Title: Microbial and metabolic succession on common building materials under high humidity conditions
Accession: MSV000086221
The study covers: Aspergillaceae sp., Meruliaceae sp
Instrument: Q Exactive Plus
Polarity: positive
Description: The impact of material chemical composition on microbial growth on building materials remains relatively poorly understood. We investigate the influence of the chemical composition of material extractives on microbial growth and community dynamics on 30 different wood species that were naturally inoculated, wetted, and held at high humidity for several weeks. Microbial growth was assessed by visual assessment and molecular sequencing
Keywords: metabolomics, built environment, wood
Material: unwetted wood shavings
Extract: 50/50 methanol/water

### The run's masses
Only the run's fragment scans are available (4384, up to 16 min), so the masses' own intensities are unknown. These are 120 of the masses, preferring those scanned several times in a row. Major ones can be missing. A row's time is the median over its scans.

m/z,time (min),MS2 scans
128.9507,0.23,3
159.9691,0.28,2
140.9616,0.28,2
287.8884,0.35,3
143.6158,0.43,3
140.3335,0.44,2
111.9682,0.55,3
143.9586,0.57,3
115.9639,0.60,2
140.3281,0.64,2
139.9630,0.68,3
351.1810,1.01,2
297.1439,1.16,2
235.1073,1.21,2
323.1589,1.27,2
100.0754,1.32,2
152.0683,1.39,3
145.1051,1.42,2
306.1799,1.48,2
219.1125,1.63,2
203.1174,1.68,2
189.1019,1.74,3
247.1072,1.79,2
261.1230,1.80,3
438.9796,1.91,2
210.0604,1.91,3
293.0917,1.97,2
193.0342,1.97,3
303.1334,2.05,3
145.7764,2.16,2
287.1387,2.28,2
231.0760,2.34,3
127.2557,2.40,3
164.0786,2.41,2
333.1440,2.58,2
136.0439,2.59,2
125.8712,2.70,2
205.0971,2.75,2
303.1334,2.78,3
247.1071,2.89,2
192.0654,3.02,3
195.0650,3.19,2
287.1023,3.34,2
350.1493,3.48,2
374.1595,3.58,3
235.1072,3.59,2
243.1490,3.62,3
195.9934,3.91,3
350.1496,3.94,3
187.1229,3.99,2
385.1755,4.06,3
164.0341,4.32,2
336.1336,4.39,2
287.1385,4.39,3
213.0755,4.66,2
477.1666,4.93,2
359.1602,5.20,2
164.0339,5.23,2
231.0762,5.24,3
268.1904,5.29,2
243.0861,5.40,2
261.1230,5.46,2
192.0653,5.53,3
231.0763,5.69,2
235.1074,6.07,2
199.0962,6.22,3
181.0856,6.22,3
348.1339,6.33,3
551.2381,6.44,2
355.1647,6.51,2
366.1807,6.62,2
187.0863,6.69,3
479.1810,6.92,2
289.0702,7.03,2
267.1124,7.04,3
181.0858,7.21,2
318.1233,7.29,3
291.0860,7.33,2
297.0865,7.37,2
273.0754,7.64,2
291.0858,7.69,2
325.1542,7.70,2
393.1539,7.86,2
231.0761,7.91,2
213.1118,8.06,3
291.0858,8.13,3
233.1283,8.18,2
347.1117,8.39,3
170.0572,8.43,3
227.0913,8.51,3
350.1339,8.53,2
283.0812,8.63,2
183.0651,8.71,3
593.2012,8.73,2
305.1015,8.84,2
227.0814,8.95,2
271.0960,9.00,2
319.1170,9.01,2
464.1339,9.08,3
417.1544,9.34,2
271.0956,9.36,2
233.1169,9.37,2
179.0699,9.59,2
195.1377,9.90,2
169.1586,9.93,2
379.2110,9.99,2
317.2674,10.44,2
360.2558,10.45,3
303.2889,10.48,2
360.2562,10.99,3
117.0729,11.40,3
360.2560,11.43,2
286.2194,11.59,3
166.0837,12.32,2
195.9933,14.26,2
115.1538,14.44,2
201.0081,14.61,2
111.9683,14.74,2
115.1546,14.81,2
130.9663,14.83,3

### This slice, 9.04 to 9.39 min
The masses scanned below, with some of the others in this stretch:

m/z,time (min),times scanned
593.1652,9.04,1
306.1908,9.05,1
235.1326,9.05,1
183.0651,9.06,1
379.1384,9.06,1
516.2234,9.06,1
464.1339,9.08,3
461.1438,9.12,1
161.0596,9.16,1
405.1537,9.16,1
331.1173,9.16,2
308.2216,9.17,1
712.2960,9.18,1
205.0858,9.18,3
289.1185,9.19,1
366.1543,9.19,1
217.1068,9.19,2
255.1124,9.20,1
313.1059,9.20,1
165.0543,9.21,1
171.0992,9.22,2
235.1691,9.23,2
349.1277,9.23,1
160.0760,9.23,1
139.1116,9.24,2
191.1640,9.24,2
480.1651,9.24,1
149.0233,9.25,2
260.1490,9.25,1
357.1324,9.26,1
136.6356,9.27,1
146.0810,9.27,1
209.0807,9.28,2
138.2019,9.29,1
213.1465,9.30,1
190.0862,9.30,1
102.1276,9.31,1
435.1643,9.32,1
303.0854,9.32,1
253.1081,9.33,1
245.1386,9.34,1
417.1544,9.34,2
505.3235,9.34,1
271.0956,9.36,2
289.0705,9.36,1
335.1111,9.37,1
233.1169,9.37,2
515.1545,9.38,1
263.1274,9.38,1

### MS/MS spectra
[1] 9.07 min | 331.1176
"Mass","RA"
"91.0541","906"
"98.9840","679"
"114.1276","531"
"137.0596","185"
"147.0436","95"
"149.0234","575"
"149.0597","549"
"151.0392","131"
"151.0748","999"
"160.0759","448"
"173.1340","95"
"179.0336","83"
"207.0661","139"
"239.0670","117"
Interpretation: C18H19O6+; most likely C18H18O6 as [M+H]+. No structure assigned. This scan alone may not settle the call. Confidence 0.83.
Peaks: 179.0336 C9H7O4+ | 151.0748 C9H11O2+ | 151.0392 C8H7O3+ | 149.0597 C9H9O2+ | 149.0234 C8H5O3+ | 147.0436 C9H7O2+ | 137.0596 C8H9O2+ | 91.0541 C7H7+

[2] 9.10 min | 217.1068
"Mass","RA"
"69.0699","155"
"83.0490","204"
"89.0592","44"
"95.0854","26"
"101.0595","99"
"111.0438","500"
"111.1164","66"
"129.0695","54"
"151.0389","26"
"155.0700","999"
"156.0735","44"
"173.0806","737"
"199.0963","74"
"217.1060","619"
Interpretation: Composition C10H17O5+; not identified further. Confidence 0.99.
Peaks: 217.1060 C10H17O5+ precursor | 199.0963 C10H15O4+ | 173.0806 C8H13O4+ | 155.0700 C8H11O3+ | 111.1164 C8H15+ | 111.0438 C6H7O2+ | 101.0595 C5H9O2+ | 89.0592 C4H9O2+ | 83.0490 C5H7O+ | 69.0699 C5H9+

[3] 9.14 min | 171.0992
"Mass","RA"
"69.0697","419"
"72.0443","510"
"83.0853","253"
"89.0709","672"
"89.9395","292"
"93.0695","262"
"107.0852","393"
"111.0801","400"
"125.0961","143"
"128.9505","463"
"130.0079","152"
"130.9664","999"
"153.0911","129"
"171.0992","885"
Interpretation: No formula scored well. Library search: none.

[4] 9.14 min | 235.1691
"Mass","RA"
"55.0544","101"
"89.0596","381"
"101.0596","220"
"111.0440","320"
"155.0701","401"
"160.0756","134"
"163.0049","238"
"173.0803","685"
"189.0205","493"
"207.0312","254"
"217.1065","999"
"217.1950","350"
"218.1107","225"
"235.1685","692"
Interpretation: Best ion formula, uncertain: C15H23O2+. Some main peaks are unassigned, so the spectrum may be mixed.

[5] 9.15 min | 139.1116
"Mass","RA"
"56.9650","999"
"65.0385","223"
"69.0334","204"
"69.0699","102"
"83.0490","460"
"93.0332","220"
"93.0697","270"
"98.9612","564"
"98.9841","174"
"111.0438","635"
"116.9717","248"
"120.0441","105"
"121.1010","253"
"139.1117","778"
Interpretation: Composition C9H15O+; not identified further.

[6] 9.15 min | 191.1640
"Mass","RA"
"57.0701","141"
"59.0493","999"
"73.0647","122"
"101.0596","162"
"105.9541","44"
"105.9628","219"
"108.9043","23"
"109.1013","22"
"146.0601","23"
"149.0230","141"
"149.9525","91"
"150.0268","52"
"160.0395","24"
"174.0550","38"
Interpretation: C10H23O3+; most likely C10H22O3 as [M+H]+. No structure assigned. Confidence 0.92. Likely class: Organooxygen compounds.
Peaks: 101.0596 C5H9O2+ | 73.0647 C4H9O+ | 59.0493 C3H7O+ | 57.0701 C4H9+
Structure candidates for C10H22O3 [M+H]+, most likely first: 1-(1-butoxypropan-2-yloxy)propan-2-ol, CCCCOCC(C)OCC(C)O, p=20% | 2-(2-butoxypropoxy)propan-1-ol, CCCCOC(C)COC(C)CO, p=4% | other, p=76%

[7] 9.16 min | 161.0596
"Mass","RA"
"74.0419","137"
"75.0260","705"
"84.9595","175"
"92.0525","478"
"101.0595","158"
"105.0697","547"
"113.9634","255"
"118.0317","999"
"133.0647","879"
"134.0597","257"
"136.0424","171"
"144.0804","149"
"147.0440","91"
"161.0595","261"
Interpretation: Composition C10H9O2+; not identified further.

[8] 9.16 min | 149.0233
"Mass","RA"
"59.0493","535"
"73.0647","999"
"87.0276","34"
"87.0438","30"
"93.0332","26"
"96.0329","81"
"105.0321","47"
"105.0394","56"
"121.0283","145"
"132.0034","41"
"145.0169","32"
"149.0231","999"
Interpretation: Composition C8H5O3+; not identified further. Possibly formed in the source. Some main peaks are unassigned, so the spectrum may be mixed.

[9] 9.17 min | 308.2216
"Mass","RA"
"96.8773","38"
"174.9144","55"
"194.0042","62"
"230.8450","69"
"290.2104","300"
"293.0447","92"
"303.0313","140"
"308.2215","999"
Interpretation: Composition C18H30NO3+; not identified further.

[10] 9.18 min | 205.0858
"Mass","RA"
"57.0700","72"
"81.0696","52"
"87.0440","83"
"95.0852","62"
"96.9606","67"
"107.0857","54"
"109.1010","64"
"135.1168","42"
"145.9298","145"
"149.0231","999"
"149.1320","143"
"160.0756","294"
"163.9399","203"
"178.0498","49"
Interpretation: Best ion formula, uncertain: C12H13O3+. Confidence 0.89.
Peaks: 149.0231 C8H5O3+ | 107.0857 C8H11+ | 87.0440 C4H7O2+ | 81.0696 C6H9+ | 57.0700 C4H9+
Structure candidates for C12H14O4 [M+H-H2O]+, most likely first: Diethyl phthalate, CCOC(=O)c1ccccc1C(=O)OCC, p=24% | Monobutyl phthalate, CCCCOC(=O)c1ccccc1C(=O)O, p=10% | other, p=66%

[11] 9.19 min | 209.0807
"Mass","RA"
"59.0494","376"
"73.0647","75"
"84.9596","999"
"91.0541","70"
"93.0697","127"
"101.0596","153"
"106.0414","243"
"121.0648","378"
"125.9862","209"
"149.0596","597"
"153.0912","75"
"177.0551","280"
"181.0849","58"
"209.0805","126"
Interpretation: Composition C11H13O4+; not identified further. Confidence 1.00.
Peaks: 209.0805 C11H13O4+ precursor | 181.0849 C10H13O3+ | 177.0551 C10H9O3+ | 153.0912 C9H13O2+ | 149.0596 C9H9O2+ | 121.0648 C8H9O+ | 106.0414 C7H6O+• | 101.0596 C5H9O2+ | 93.0697 C7H9+ | 91.0541 C7H7+ | 73.0647 C4H9O+ | 59.0494 C3H7O+
Structure candidates for C11H12O4 [M+H]+, most likely first: Sinapaldehyde, COc1cc(C=CC=O)cc(OC)c1O, p=19% | Methyl ferulate, COC(=O)C=Cc1ccc(O)c(OC)c1, p=6% | other, p=75%

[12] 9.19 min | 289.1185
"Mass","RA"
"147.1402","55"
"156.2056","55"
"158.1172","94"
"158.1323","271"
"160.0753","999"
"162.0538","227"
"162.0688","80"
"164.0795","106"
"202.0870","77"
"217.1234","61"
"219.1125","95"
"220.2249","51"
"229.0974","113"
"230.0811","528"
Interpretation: Best ion formula, uncertain: C15H17N2O4+. Confidence 0.55.
Peaks: 230.0811 C13H12NO3+ | 229.0974 C13H13N2O2+ | 219.1125 C12H15N2O2+ | 202.0870 C12H12NO2+ | 162.0538 C9H8NO2+ | 160.0753 C10H10NO+

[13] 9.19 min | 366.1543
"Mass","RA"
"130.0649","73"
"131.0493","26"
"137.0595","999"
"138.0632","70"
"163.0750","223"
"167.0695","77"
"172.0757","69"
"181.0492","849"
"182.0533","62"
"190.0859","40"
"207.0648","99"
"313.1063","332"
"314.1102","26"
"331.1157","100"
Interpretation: C18H24NO7+; most likely C18H20O7 as [M+NH4]+. No structure assigned. Confidence 0.98.
Peaks: 331.1157 C18H19O6+ | 313.1063 C18H17O5+ | 207.0648 C11H11O4+ | 190.0859 C11H12NO2+ | 181.0492 C9H9O4+ | 172.0757 C11H10NO+ | 167.0695 C9H11O3+ | 163.0750 C10H11O2+ | 137.0595 C8H9O2+
Structure candidates for C18H20O7 [M+NH4]+, most likely first: COc1cc(CC(CO)c2cc(C(=O)O)cc(OC)c2O)ccc1O, p=18% | other, p=82%

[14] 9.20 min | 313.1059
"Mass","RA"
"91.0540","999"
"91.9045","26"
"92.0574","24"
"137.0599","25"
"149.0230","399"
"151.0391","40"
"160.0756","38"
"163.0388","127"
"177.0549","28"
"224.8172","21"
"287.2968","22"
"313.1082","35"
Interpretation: Elutes with scan 1, and the two masses fit one molecule, C18H18O6, as [M+H]+ there and [M+H-H2O]+ here. The ion is then C18H17O5+.
Peaks: 313.1082 C18H17O5+ precursor | 163.0388 C9H7O3+ | 149.0230 C8H5O3+ | 91.0540 C7H7+

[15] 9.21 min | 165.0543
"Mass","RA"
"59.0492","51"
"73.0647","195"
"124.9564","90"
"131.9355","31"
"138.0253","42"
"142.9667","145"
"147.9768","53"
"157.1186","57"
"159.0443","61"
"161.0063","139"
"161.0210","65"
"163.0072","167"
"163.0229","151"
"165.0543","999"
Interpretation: Best ion formula, uncertain: C9H9O3+.

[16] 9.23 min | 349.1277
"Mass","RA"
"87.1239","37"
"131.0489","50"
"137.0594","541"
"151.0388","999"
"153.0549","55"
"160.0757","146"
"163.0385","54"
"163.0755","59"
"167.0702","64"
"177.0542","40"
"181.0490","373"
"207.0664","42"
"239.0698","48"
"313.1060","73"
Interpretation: Appears at about the same time as scan 13, and together they fit one molecule, C18H20O7, as [M+NH4]+ there and [M+H]+ here. That would make the ion C18H21O7+.
Peaks: 313.1060 C18H17O5+ | 239.0698 C15H11O3+ | 181.0490 C9H9O4+ | 167.0702 C9H11O3+ | 163.0755 C10H11O2+ | 163.0385 C9H7O3+ | 153.0549 C8H9O3+ | 151.0388 C8H7O3+ | 137.0594 C8H9O2+ | 131.0489 C9H7O+
Structure candidates for C18H20O7 [M+H]+, most likely first: COc1cc(C(=O)C(CO)c2cc(OC)c(O)c(OC)c2)ccc1O, p=6% | COc1ccccc1OC(O)CC(=O)c1cc(OC)c(O)c(OC)c1, p=4% | other, p=90%

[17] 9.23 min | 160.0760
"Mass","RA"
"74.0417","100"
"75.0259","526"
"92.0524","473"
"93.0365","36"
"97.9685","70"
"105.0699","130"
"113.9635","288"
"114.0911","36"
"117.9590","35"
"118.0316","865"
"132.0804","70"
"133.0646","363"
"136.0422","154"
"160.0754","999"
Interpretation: Best ion formula, uncertain: C10H10NO+. Possibly formed in the source. Some main peaks are unassigned, so the spectrum may be mixed.

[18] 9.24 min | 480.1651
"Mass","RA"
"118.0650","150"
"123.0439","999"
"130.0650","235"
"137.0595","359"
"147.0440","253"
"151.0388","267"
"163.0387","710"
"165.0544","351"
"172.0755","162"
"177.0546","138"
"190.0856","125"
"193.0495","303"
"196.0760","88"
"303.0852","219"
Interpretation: C26H26NO8+; most likely C26H25NO8 as [M+H]+. No structure assigned. Confidence 0.85.
Peaks: 303.0852 C16H15O6+ | 196.0760 C13H10NO+ | 193.0495 C10H9O4+ | 190.0856 C11H12NO2+ | 177.0546 C10H9O3+ | 172.0755 C11H10NO+ | 165.0544 C9H9O3+ | 163.0387 C9H7O3+ | 151.0388 C8H7O3+ | 147.0440 C9H7O2+ | 137.0595 C8H9O2+ | 130.0650 C9H8N+ | 123.0439 C7H7O2+ | 118.0650 C8H8N+

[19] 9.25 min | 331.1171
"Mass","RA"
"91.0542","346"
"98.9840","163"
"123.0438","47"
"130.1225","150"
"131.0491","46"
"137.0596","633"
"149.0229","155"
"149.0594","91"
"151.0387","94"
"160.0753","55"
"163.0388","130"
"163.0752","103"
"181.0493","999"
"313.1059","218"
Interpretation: Appears at about the same time as scan 13, and the two masses fit one molecule, C18H20O7, as [M+NH4]+ there and [M+H-H2O]+ here. That would make the ion C18H19O6+.
Peaks: 313.1059 C18H17O5+ | 181.0493 C9H9O4+ | 163.0752 C10H11O2+ | 163.0388 C9H7O3+ | 151.0387 C8H7O3+ | 149.0594 C9H9O2+ | 149.0229 C8H5O3+ | 137.0596 C8H9O2+ | 131.0491 C9H7O+ | 123.0438 C7H7O2+ | 91.0542 C7H7+

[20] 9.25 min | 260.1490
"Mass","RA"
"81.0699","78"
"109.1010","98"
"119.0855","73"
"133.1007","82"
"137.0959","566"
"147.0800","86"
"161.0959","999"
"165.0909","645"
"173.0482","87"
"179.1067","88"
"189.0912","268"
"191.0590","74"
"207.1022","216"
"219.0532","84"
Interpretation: C12H22NO5+; most likely C12H18O5 as [M+NH4]+. No structure assigned. Confidence 0.97.
Peaks: 207.1022 C12H15O3+ | 189.0912 C12H13O2+ | 179.1067 C11H15O2+ | 165.0909 C10H13O2+ | 161.0959 C11H13O+ | 147.0800 C10H11O+ | 137.0959 C9H13O+ | 133.1007 C10H13+ | 119.0855 C9H11+ | 109.1010 C8H13+ | 81.0699 C6H9+

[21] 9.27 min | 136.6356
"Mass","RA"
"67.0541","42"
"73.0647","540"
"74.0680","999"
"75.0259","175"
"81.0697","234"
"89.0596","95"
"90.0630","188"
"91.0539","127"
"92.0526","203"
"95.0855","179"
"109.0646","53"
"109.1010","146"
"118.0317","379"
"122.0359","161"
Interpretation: No formula scored well. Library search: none.

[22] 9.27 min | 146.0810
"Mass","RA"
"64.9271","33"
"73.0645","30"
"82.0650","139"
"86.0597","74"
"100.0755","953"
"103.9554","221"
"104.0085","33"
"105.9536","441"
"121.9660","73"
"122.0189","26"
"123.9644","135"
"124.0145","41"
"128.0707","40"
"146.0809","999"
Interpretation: C6H12NO3+; most likely C6H11NO3 as [M+H]+. No structure assigned. Confidence 0.98. Likely class: Carboxylic acids and derivatives.
Peaks: 146.0809 C6H12NO3+ precursor | 128.0707 C6H10NO2+ | 100.0755 C5H10NO+ | 86.0597 C4H8NO+ | 82.0650 C5H8N+
Structure candidates for C6H11NO3 [M+H]+, most likely first: CN1CC(O)CC1C(=O)O, p=6% | O=C(O)C1CCC(O)CN1, p=6% | O=C(O)C1CC(O)CCN1, p=3% | other, p=85%

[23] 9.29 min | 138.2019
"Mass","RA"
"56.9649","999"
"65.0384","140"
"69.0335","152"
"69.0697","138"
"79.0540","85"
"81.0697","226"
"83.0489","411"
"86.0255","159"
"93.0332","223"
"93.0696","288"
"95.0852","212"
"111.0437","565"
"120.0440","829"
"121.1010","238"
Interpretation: No formula scored well. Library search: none.

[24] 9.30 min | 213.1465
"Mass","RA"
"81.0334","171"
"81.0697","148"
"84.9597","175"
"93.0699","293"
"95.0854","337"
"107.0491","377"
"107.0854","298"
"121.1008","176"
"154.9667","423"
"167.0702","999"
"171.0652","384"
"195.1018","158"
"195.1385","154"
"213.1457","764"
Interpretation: Best ion formula, uncertain: C10H22NaO3+. This ion alone may not settle the call.

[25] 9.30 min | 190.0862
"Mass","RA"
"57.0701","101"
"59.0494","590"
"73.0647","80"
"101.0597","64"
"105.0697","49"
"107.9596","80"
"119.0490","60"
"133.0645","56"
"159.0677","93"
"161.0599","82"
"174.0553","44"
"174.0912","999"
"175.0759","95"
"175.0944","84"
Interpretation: Best ion formula, uncertain: C11H12NO2+.

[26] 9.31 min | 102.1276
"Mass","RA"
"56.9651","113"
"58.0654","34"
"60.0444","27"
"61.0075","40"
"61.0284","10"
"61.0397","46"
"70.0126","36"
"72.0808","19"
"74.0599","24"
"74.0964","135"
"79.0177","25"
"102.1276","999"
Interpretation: Tentatively Triethylamine, CCN(CC)CC (C6H15N, [M+H]+).

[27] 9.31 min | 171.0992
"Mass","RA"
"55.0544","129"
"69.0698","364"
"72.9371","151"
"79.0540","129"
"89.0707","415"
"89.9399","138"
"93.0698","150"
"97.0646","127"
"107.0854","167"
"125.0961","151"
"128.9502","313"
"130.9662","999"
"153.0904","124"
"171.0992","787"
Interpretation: By mass alone: 97.0646 C6H9O+. No formula scored well. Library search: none.

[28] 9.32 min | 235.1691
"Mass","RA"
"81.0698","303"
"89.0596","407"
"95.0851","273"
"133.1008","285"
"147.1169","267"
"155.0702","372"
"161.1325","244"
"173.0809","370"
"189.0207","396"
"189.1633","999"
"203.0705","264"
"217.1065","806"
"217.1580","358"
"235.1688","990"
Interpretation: Composition C15H23O2+; not identified further. Confidence 1.00.
Peaks: 235.1688 C15H23O2+ precursor | 217.1580 C15H21O+ | 189.1633 C14H21+ | 161.1325 C12H17+ | 147.1169 C11H15+ | 133.1008 C10H13+ | 95.0851 C7H11+ | 81.0698 C6H9+

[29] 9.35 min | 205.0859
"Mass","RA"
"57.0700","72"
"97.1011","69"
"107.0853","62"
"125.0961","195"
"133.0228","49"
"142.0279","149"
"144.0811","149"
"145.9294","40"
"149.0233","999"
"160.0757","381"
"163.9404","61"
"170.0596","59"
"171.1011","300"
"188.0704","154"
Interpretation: Best ion formula, uncertain: C12H13O3+.

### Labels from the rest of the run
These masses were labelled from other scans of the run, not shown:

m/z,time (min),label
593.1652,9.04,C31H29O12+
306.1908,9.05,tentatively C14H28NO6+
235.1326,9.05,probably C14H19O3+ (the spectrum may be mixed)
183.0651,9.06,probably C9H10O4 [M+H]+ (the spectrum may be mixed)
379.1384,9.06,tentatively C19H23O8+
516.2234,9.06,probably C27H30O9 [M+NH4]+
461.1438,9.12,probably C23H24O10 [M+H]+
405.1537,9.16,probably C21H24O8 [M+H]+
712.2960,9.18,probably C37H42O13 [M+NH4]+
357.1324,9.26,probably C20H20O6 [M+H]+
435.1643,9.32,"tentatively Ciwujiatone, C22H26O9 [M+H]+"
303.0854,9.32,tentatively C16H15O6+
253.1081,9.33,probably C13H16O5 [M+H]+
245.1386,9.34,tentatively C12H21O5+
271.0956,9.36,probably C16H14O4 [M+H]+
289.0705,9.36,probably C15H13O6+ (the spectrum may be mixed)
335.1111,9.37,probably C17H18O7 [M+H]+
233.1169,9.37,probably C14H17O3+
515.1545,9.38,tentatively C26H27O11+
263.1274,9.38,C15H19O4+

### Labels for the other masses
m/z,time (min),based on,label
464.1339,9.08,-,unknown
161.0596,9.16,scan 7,probably C10H9O2+
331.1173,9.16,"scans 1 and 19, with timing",probably [M+H-H2O]+ of the molecule that gives 366.1543 (C18H20O7)
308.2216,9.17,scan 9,probably C18H30NO3+
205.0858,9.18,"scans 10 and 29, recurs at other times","tentatively C12H13O3+ (perhaps background, or a peak's tail)"
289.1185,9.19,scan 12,tentatively C15H17N2O4+
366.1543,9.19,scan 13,probably C18H20O7 [M+NH4]+
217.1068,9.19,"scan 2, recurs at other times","C10H17O5+ (perhaps background, or a peak's tail)"
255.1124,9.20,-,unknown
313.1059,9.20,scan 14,tentatively C18H17O5+
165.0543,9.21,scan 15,tentatively C9H9O3+
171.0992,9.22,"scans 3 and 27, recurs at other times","unknown (perhaps background, or a peak's tail)"
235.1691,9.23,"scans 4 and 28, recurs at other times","tentatively C15H23O2+ (the spectrum may be mixed) (perhaps background, or a peak's tail)"
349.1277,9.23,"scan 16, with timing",probably [M+H]+ of the molecule that gives 366.1543 (C18H20O7)
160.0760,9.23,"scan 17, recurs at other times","tentatively C10H10NO+ (the spectrum may be mixed) (perhaps background, or a peak's tail)"
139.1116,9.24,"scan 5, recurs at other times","probably C9H15O+ (perhaps background, or a peak's tail)"
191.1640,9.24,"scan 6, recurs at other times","probably C10H22O3 [M+H]+ (perhaps background, or a peak's tail)"
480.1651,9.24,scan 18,probably C26H25NO8 [M+H]+
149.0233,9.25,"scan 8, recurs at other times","probably C8H5O3+ (the spectrum may be mixed) (perhaps background, or a peak's tail)"
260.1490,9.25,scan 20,probably C12H18O5 [M+NH4]+
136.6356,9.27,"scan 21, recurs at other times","unknown (perhaps background, or a peak's tail)"
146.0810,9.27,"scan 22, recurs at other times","probably C6H11NO3 [M+H]+ (perhaps background, or a peak's tail)"
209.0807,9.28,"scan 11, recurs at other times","C11H13O4+ (perhaps background, or a peak's tail)"
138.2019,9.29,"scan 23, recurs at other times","unknown (perhaps background, or a peak's tail)"
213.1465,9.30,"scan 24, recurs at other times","tentatively C10H22NaO3+ (perhaps background, or a peak's tail)"
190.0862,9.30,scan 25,tentatively C11H12NO2+
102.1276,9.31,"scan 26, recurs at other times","tentatively Triethylamine, C6H15N [M+H]+, usually a lab contaminant (perhaps background, or a peak's tail)"
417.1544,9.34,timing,probably [M+H-H2O]+ of the molecule that gives 435.1643 (tentatively Ciwujiatone)
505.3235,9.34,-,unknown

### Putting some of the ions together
- At 9.19 min, 3 masses probably come from one molecule, C18H20O7: 366.1543 [M+NH4]+, 349.1277 [M+H]+ and 331.1173 [M+H-H2O]+.
- At 9.32 min, 2 masses probably come from one molecule, tentatively Ciwujiatone (C22H26O9): 435.1643 [M+H]+ and 417.1544 [M+H-H2O]+.